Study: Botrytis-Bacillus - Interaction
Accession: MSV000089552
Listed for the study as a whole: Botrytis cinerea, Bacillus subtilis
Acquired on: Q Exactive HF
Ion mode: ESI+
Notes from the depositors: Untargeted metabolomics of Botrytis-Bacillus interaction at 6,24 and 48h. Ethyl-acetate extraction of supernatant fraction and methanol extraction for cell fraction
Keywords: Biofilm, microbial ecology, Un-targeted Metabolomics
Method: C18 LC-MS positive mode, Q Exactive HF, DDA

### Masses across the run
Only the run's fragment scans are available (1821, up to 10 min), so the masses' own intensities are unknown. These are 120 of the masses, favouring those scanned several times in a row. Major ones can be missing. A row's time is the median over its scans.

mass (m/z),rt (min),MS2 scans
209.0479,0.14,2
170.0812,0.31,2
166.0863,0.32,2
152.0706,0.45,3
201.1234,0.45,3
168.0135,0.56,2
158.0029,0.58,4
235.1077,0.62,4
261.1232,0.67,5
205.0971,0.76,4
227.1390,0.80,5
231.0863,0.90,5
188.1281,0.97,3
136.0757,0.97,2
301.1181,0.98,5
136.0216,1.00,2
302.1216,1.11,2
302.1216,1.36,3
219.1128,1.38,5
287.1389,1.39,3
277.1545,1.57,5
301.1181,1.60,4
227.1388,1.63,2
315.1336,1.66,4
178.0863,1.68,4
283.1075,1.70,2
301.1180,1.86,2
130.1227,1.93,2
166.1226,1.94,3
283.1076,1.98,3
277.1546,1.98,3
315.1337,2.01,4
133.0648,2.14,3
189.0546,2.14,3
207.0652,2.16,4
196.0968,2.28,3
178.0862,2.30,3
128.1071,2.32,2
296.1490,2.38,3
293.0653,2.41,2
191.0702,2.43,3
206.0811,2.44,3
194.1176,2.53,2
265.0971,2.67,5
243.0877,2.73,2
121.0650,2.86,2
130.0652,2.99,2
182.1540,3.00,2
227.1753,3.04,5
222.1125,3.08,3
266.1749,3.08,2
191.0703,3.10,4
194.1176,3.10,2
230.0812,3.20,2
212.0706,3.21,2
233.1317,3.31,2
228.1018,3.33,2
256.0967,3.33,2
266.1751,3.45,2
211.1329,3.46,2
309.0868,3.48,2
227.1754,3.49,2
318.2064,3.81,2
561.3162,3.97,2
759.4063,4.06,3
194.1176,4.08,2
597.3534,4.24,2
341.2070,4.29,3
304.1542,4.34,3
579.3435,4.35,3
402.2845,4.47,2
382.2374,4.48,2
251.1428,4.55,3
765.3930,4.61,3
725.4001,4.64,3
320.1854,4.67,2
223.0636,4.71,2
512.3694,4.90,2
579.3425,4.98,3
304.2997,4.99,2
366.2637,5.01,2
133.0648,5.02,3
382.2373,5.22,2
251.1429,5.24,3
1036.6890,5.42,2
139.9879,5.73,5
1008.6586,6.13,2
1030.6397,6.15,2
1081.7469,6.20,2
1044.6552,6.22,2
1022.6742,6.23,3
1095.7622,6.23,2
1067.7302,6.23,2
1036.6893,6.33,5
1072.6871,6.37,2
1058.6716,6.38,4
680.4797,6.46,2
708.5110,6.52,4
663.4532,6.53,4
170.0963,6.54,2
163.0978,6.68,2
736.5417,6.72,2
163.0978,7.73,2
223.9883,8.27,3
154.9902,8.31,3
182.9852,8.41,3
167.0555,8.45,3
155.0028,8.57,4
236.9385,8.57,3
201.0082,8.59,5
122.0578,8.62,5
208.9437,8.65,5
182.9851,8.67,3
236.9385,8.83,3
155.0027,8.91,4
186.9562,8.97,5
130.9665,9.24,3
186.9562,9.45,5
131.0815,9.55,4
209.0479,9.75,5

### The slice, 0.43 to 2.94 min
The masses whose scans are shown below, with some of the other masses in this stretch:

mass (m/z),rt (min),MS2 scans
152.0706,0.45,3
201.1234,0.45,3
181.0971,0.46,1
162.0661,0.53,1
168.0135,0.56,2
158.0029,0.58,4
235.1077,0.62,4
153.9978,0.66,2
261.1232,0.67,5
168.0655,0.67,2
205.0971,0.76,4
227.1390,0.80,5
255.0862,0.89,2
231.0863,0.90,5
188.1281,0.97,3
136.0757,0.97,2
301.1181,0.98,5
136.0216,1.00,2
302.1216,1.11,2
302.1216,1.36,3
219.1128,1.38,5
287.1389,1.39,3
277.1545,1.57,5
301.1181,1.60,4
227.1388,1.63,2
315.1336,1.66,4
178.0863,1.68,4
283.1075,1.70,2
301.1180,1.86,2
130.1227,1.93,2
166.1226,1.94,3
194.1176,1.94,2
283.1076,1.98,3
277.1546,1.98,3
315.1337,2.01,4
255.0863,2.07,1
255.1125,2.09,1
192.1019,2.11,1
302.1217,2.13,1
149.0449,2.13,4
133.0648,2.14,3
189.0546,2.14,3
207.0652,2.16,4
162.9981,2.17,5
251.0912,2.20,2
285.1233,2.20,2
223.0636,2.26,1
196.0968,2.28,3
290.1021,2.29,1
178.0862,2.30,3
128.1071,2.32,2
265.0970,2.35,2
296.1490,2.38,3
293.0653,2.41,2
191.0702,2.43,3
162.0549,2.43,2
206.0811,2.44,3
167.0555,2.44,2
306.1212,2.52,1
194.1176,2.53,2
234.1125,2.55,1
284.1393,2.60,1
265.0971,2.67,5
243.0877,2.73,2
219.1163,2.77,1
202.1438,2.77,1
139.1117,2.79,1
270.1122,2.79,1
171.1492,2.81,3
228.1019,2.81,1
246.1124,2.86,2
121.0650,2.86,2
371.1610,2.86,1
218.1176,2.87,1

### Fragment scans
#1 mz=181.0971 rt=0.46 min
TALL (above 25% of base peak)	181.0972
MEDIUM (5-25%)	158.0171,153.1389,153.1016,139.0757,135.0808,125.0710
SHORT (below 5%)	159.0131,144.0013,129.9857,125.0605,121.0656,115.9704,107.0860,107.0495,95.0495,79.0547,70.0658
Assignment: The ion is C9H13N2O2+.
Annotated peaks:
- 70.0658 C4H8N+
- 79.0547 C6H7+
- 95.0495 C6H7O+ (loss of C3H6N2O)
- 107.0495 C7H7O+ (loss of C2H6N2O)
- 107.0860 C8H11+ (loss of CH2N2O2)
- 121.0656 C8H9O+ (loss of CH4N2O)
- 125.0605 C7H9O2+ (loss of C2H4N2)
- 125.0710 C6H9N2O+ (loss of C3H4O)
- 139.0757 C8H11O2+ (loss of CH2N2)
- 153.1016 C8H13N2O+ (loss of CO)
- 181.0972 C9H13N2O2+ precursor

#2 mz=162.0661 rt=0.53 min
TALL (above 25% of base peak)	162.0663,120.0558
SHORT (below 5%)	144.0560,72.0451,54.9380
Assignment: Likely formula C8H7N3O ([M+H]+, ion C8H8N3O+).
Annotated peaks:
- 120.0558 C6H6N3+ (loss of C2H2O)
- 144.0560 C8H6N3+ (loss of H2O)
- 162.0663 C8H8N3O+ precursor
Ranked candidates for C8H7N3O [M+H]+:
- N-(4-cyano-2-pyridinyl)acetamide, CC(=O)Nc1cc(C#N)ccn1 (7%)
- N-(5-cyano-2-pyridinyl)acetamide, CC(=O)Nc1ccc(C#N)cn1 (5%)
- N-(2-cyano-4-pyridinyl)acetamide, CC(=O)Nc1ccnc(C#N)c1 (5%)
- not listed (83%)

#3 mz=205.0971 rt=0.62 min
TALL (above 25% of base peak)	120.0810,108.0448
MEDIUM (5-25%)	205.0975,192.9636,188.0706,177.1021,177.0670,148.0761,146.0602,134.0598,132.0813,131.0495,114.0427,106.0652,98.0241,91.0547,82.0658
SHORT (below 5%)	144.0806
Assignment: Likely formula C11H12N2O2 ([M+H]+, ion C11H13N2O2+). Class: Carboxylic acids and derivatives.
Annotated peaks:
- 82.0658 C5H8N+
- 91.0547 C7H7+
- 98.0241 C4H4NO2+
- 106.0652 C7H8N+ (loss of C4H5NO2)
- 108.0448 C6H6NO+ (loss of C5H7NO)
- 120.0810 C8H10N+ (loss of C3H3NO2)
- 131.0495 C9H7O+ (loss of C2H6N2O)
- 132.0813 C9H10N+ (loss of C2H3NO2)
- 134.0598 C8H8NO+ (loss of C3H5NO)
- 144.0806 C10H10N+ (loss of CH3NO2)
- 146.0602 C9H8NO+ (loss of C2H5NO)
- 148.0761 C9H10NO+ (loss of C2H3NO)
- 177.0670 C9H9N2O2+ (loss of C2H4)
- 177.1021 C10H13N2O+ (loss of CO)
- 188.0706 C11H10NO2+ (loss of NH3)
- 205.0975 C11H13N2O2+ precursor
Ranked candidates for C11H12N2O2 [M+H]+:
- O=C1CNC(=O)C(Cc2ccccc2)N1 (42%)
- not listed (58%)

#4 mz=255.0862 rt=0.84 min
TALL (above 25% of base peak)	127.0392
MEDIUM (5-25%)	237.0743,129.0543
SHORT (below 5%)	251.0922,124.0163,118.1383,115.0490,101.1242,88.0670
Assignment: Likely formula C12H14O6 ([M+H]+, ion C12H15O6+).
Annotated peaks:
- 127.0392 C6H7O3+
- 129.0543 C6H9O3+

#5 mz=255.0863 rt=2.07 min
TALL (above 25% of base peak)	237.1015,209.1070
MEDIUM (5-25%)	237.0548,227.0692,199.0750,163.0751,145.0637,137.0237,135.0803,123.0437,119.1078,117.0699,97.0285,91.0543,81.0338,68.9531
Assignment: Mass differences fit C5H8O4 to 123.0437. By mass alone: 135.0803 C9H11O+, 123.0437 C7H7O2+, 117.0699 C9H9+, 97.0285 C5H5O2+, 91.0543 C7H7+, 81.0338 C5H5O+.

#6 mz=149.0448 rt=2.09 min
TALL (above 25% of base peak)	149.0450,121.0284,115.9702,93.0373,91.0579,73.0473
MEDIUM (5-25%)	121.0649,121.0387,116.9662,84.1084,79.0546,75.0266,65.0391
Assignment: By mass alone: 79.0546 C6H7+.

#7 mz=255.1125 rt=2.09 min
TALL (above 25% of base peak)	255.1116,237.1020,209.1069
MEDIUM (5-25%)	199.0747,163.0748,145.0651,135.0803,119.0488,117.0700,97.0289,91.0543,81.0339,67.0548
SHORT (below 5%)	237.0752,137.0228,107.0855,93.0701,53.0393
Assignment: Mass differences fit H2O to 237.1020, CH2O2 to 209.1069. By mass alone: 135.0803 C9H11O+, 119.0488 C8H7O+, 117.0700 C9H9+, 97.0289 C5H5O2+, 91.0543 C7H7+, 81.0339 C5H5O+, 67.0548 C5H7+.

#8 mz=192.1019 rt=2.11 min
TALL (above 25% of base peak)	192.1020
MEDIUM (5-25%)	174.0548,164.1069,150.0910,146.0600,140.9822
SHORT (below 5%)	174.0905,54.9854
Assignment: The ion is C11H14NO2+. This scan alone may not settle the call.
Annotated peaks:
- 146.0600 C9H8NO+ (loss of C2H6O)
- 150.0910 C9H12NO+ (loss of C2H2O)
- 164.1069 C10H14NO+ (loss of CO)
- 192.1020 C11H14NO2+ precursor

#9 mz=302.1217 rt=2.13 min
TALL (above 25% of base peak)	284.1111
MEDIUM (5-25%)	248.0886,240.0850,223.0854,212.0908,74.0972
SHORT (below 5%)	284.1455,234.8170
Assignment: Mass differences fit H2O to 284.1111. Formula candidates: C17H20NO2S+ 0.09.

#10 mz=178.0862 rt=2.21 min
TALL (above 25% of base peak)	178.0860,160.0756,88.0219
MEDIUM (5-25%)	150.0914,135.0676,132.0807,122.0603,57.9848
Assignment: The ion is C10H12NO2+.
Annotated peaks:
- 122.0603 C7H8NO+ (loss of C3H4O)
- 132.0807 C9H10N+ (loss of CH2O2)
- 135.0676 C8H9NO+•
- 150.0914 C9H12NO+ (loss of CO)
- 160.0756 C10H10NO+ (loss of H2O)
- 178.0860 C10H12NO2+ precursor

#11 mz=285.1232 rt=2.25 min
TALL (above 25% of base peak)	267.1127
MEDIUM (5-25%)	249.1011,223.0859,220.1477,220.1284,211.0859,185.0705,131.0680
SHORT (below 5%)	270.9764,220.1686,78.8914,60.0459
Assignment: Likely formula C16H16N2O3 ([M+H]+, ion C16H17N2O3+).
Annotated peaks:
- 185.0705 C11H9N2O+
- 267.1127 C16H15N2O2+ (loss of H2O)

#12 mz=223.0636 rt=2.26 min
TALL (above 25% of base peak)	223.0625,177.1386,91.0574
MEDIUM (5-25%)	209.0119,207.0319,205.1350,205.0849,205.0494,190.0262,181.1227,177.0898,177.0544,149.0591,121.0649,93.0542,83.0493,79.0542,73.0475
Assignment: Reads as siloxane background ion. This scan alone may not settle the call.

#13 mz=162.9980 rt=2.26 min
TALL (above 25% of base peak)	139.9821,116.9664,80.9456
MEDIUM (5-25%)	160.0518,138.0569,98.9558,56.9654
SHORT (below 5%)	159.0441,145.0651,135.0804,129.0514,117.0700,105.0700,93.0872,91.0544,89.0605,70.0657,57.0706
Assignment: Reads as inorganic or metal-containing ion.

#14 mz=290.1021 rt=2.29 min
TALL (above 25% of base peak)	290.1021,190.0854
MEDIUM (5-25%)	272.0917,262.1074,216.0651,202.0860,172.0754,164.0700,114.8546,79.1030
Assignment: The ion is C15H16NO5+.
Annotated peaks:
- 164.0700 C9H10NO2+
- 172.0754 C11H10NO+
- 202.0860 C12H12NO2+ (loss of C3H4O3)
- 216.0651 C12H10NO3+ (loss of C3H6O2)
- 262.1074 C14H16NO4+ (loss of CO)
- 272.0917 C15H14NO4+ (loss of H2O)
- 290.1021 C15H16NO5+ precursor

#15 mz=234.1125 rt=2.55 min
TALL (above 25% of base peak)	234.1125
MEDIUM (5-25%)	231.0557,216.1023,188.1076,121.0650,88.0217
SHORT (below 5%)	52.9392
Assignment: The ion is C13H16NO3+.
Annotated peaks:
- 121.0650 C8H9O+
- 188.1076 C12H14NO+ (loss of CH2O2)
- 216.1023 C13H14NO2+ (loss of H2O)
- 234.1125 C13H16NO3+ precursor
Ranked candidates for C13H15NO3 [M+H]+:
- 4-epiphyllanthine, O=C1C=C2C=CC3CC2(O1)C1CC(O)CCN31 (11%)
- phyllantidine, O=C1C=C2C=CC3CC2(O1)C1CCCCN1O3 (8%)
- O=C(O)CCCC(=O)N1CCc2ccccc21 (4%)
- not listed (77%)

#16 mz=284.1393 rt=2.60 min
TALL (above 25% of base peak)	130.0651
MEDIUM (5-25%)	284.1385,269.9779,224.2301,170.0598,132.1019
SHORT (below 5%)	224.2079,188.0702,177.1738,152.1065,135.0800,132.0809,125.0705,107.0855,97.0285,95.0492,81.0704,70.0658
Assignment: cyclo(L-Trp-L-Pro), O=C1NC(Cc2c[nH]c3ccccc23)C(=O)N2CCCC12 or a close isomer (C16H17N3O2, [M+H]+).
Annotated peaks:
- 70.0658 C4H8N+
- 95.0492 C6H7O+
- 97.0285 C5H5O2+
- 130.0651 C9H8N+
- 132.0809 C9H10N+
- 135.0800 C9H11O+
- 152.1065 C9H14NO+
- 170.0598 C11H8NO+
- 284.1385 C16H18N3O2+ precursor

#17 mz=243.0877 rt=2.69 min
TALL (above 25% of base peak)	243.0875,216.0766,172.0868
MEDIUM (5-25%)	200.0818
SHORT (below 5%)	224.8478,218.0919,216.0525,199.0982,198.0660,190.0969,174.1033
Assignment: Neutral formula C12H10N4O2 ([M+H]+); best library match lumichrome, SMILES Cc1cc2nc3nc(O)nc(O)c3nc2cc1C.
Annotated peaks:
- 172.0868 C10H10N3+ (loss of C2HNO2)
- 198.0660 C11H8N3O+ (loss of CH3NO)
- 200.0818 C11H10N3O+ (loss of HNCO)
- 216.0766 C11H10N3O2+ (loss of HCN)
- 243.0875 C12H11N4O2+ precursor

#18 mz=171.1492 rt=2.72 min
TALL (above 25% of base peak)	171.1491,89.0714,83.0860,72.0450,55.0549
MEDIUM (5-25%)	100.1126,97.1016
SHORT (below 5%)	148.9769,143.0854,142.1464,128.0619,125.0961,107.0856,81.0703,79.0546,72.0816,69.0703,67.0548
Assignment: Likely formula C9H18N2O ([M+H]+, ion C9H19N2O+).
Annotated peaks:
- 55.0549 C4H7+
- 69.0703 C5H9+
- 72.0450 C3H6NO+ (loss of C6H13N)
- 83.0860 C6H11+ (loss of C3H8N2O)
- 89.0714 C3H9N2O+ (loss of C6H10)
- 97.1016 C7H13+ (loss of C2H6N2O)
- 100.1126 C6H14N+ (loss of C3H5NO)
- 171.1491 C9H19N2O+ precursor
Ranked candidates for C9H18N2O [M+H]+:
- 3-Cyclohexyl-1,1-dimethylurea, CN(C)C(=O)NC1CCCCC1 (49%)
- not listed (51%)

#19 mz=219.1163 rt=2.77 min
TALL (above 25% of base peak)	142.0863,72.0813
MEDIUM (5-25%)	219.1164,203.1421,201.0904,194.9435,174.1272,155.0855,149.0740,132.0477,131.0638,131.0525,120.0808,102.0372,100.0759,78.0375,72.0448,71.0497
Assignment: Likely formula C9H18N2O2S ([M+H]+, ion C9H19N2O2S+).
Annotated peaks:
- 71.0497 C4H7O+
- 72.0448 C3H6NO+
- 72.0813 C4H10N+
- 78.0375 C2H8NS+
- 100.0759 C5H10NO+
- 102.0372 C4H8NS+
- 120.0808 C8H10N+
- 131.0525 C6H11OS+ (loss of C3H8N2O)
- 131.0638 C5H11N2S+ (loss of C4H8O2)
- 132.0477 C5H10NOS+ (loss of C4H9NO)
- 142.0863 C7H12NO2+ (loss of C2H7NS)
- 149.0740 C5H13N2OS+ (loss of C4H6O)
- 219.1164 C9H19N2O2S+ precursor
Ranked candidates for C9H18N2O2S [M+H]+:
- CC(C)C(=O)NCCC(=O)NCCS (in silico) (16%)
- N-[3-oxo-3-(2-sulfanylethylamino)propyl]butanamide, CCCC(=O)NCCC(=O)NCCS (8%)
- not listed (76%)

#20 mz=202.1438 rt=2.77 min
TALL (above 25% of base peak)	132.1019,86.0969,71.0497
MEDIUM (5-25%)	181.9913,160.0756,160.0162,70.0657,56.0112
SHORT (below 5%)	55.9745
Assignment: Likely formula C10H19NO3 ([M+H]+, ion C10H20NO3+).
Annotated peaks:
- 70.0657 C4H8N+
- 71.0497 C4H7O+
- 86.0969 C5H12N+
- 132.1019 C6H14NO2+ (loss of C4H6O)

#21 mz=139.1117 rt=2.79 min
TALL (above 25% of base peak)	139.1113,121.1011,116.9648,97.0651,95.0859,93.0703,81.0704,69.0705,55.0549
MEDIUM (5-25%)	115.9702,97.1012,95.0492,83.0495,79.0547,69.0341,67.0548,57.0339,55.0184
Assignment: The ion is C9H15O+.
Annotated peaks:
- 55.0184 C3H3O+ (loss of C6H12)
- 55.0549 C4H7+ (loss of C5H8O)
- 57.0339 C3H5O+ (loss of C6H10)
- 67.0548 C5H7+ (loss of C4H8O)
- 69.0341 C4H5O+ (loss of C5H10)
- 69.0705 C5H9+ (loss of C4H6O)
- 79.0547 C6H7+ (loss of C3H8O)
- 81.0704 C6H9+ (loss of C3H6O)
- 83.0495 C5H7O+ (loss of C4H8)
- 93.0703 C7H9+ (loss of C2H6O)
- 95.0492 C6H7O+ (loss of C3H8)
- 95.0859 C7H11+ (loss of C2H4O)
- 97.0651 C6H9O+ (loss of C3H6)
- 97.1012 C7H13+ (loss of C2H2O)
- 121.1011 C9H13+ (loss of H2O)
- 139.1113 C9H15O+ precursor

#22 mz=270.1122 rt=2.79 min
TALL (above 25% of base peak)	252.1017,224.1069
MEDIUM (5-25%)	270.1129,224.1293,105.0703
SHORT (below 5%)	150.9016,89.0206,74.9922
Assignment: Likely formula C16H15NO3 ([M+H]+, ion C16H16NO3+).
Annotated peaks:
- 105.0703 C8H9+
- 224.1069 C15H14NO+ (loss of CH2O2)
- 252.1017 C16H14NO2+ (loss of H2O)
- 270.1129 C16H16NO3+ precursor

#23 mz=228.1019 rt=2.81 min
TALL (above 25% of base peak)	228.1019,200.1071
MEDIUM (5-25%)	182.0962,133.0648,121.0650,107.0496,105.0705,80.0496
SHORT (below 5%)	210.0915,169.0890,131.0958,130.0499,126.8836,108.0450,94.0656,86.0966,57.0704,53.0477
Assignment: The ion is C14H14NO2+.
Annotated peaks:
- 57.0704 C4H9+
- 80.0496 C5H6N+
- 94.0656 C6H8N+
- 105.0705 C8H9+
- 107.0496 C7H7O+
- 108.0450 C6H6NO+
- 121.0650 C8H9O+
- 133.0648 C9H9O+ (loss of C5H5NO)
- 182.0962 C13H12N+ (loss of CH2O2)
- 200.1071 C13H14NO+ (loss of CO)
- 210.0915 C14H12NO+ (loss of H2O)
- 228.1019 C14H14NO2+ precursor

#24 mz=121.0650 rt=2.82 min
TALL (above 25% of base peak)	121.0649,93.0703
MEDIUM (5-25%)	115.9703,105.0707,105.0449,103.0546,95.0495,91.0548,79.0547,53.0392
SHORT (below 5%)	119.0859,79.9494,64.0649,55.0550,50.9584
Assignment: The ion is C8H9O+.
Annotated peaks:
- 53.0392 C4H5+ (loss of C4H4O)
- 55.0550 C4H7+ (loss of C4H2O)
- 79.0547 C6H7+ (loss of C2H2O)
- 91.0548 C7H7+ (loss of CH2O)
- 93.0703 C7H9+ (loss of CO)
- 95.0495 C6H7O+ (loss of C2H2)
- 103.0546 C8H7+ (loss of H2O)
- 121.0649 C8H9O+ precursor

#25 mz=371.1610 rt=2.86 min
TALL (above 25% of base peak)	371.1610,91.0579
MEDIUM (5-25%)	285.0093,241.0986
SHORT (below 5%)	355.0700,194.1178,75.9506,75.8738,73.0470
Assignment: Reads as siloxane background ion.

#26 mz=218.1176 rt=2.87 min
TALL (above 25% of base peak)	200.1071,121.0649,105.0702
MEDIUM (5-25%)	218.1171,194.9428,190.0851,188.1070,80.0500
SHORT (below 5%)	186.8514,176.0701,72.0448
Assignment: Likely formula C13H15NO2 ([M+H]+, ion C13H16NO2+).
Annotated peaks:
- 72.0448 C3H6NO+
- 80.0500 C5H6N+
- 105.0702 C8H9+
- 121.0649 C8H9O+ (loss of C5H7NO)
- 176.0701 C10H10NO2+ (loss of C3H6)
- 188.1070 C12H14NO+ (loss of CH2O)
- 200.1071 C13H14NO+ (loss of H2O)
- 218.1171 C13H16NO2+ precursor
Ranked candidates for C13H15NO2 [M+H]+:
- OCc1cccn1CCc1ccc(O)cc1 (in silico) (14%)
- [4-[[3-(hydroxymethyl)pyrrol-1-yl]methyl]phenyl]methanol, OCc1ccc(Cn2ccc(CO)c2)cc1 (5%)
- not listed (81%)

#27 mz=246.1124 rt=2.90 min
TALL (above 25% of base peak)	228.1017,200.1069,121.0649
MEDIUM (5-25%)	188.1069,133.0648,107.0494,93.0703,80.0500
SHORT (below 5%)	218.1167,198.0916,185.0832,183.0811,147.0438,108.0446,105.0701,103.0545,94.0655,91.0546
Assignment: The ion is C14H16NO3+.
Annotated peaks:
- 80.0500 C5H6N+
- 93.0703 C7H9+
- 94.0655 C6H8N+
- 107.0494 C7H7O+
- 121.0649 C8H9O+
- 133.0648 C9H9O+
- 188.1069 C12H14NO+ (loss of C2H2O2)
- 200.1069 C13H14NO+ (loss of CH2O2)
- 228.1017 C14H14NO2+ (loss of H2O)

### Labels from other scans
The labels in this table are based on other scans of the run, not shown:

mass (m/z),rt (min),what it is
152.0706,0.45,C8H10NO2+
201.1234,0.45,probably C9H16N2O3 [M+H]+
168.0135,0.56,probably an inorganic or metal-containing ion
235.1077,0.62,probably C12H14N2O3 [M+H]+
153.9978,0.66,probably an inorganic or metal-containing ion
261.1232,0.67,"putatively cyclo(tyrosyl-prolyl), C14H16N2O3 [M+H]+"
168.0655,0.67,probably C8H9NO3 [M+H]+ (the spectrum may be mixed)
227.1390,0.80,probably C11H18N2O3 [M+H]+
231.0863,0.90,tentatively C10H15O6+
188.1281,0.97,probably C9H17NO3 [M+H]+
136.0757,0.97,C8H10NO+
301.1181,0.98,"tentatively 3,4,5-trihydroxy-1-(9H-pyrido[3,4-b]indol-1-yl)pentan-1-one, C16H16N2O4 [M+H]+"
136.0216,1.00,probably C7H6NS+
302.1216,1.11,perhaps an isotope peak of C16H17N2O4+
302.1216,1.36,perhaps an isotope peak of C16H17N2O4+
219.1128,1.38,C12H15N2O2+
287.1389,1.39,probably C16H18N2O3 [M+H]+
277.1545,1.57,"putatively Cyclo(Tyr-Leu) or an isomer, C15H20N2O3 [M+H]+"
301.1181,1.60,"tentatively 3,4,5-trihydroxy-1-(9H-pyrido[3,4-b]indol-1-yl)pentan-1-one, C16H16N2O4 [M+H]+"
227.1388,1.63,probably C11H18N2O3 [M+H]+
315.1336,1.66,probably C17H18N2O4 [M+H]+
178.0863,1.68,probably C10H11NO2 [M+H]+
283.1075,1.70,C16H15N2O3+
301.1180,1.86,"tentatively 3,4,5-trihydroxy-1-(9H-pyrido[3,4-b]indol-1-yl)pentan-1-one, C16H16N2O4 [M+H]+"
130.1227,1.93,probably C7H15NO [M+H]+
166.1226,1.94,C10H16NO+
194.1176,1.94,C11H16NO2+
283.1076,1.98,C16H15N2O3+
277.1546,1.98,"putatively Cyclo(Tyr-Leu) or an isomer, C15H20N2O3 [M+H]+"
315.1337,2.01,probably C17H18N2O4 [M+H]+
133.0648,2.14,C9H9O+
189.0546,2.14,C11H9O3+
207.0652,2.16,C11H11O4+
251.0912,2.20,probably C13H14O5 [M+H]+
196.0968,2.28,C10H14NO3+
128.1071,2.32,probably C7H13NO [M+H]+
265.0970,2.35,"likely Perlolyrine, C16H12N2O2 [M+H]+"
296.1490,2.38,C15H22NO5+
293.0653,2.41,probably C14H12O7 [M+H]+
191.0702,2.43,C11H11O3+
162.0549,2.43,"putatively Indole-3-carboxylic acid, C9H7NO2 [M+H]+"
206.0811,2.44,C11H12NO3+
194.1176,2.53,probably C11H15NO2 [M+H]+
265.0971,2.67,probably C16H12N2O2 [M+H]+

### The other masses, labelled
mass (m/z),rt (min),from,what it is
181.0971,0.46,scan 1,C9H13N2O2+
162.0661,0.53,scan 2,probably C8H7N3O [M+H]+
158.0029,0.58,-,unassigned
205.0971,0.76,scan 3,probably C11H12N2O2 [M+H]+
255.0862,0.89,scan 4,probably C12H14O6 [M+H]+
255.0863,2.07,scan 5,unassigned
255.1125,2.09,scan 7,unassigned
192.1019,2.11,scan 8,probably C11H14NO2+
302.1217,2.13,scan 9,unassigned
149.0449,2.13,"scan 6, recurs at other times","unassigned (perhaps background, or a peak's tail)"
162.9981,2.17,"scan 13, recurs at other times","probably an inorganic or metal-containing ion (perhaps background, or a peak's tail)"
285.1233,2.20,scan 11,probably C16H16N2O3 [M+H]+
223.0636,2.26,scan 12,probably a siloxane background ion
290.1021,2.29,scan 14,C15H16NO5+
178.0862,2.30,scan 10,C10H12NO2+
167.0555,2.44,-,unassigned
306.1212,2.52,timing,probably [M+Na]+ of the molecule that gives 284.1393 (cyclo(L-Trp-L-Pro) or an isomer)
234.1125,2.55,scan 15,C13H16NO3+
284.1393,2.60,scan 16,"cyclo(L-Trp-L-Pro) or an isomer, C16H17N3O2 [M+H]+"
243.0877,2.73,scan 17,"putatively lumichrome, C12H10N4O2 [M+H]+"
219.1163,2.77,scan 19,probably C9H18N2O2S [M+H]+
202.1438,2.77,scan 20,probably C10H19NO3 [M+H]+
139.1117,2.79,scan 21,C9H15O+
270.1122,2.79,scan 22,probably C16H15NO3 [M+H]+
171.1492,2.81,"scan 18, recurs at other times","probably C9H18N2O [M+H]+ (perhaps background, or a peak's tail)"
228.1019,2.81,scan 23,C14H14NO2+
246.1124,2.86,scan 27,C14H16NO3+
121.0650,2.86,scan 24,C8H9O+
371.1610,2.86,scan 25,probably a siloxane background ion
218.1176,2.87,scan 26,probably C13H15NO2 [M+H]+

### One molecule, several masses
- At 2.60 min, 2 masses probably come from one molecule, cyclo(L-Trp-L-Pro) or an isomer (C16H17N3O2): 284.1393 [M+H]+ and 306.1212 [M+Na]+.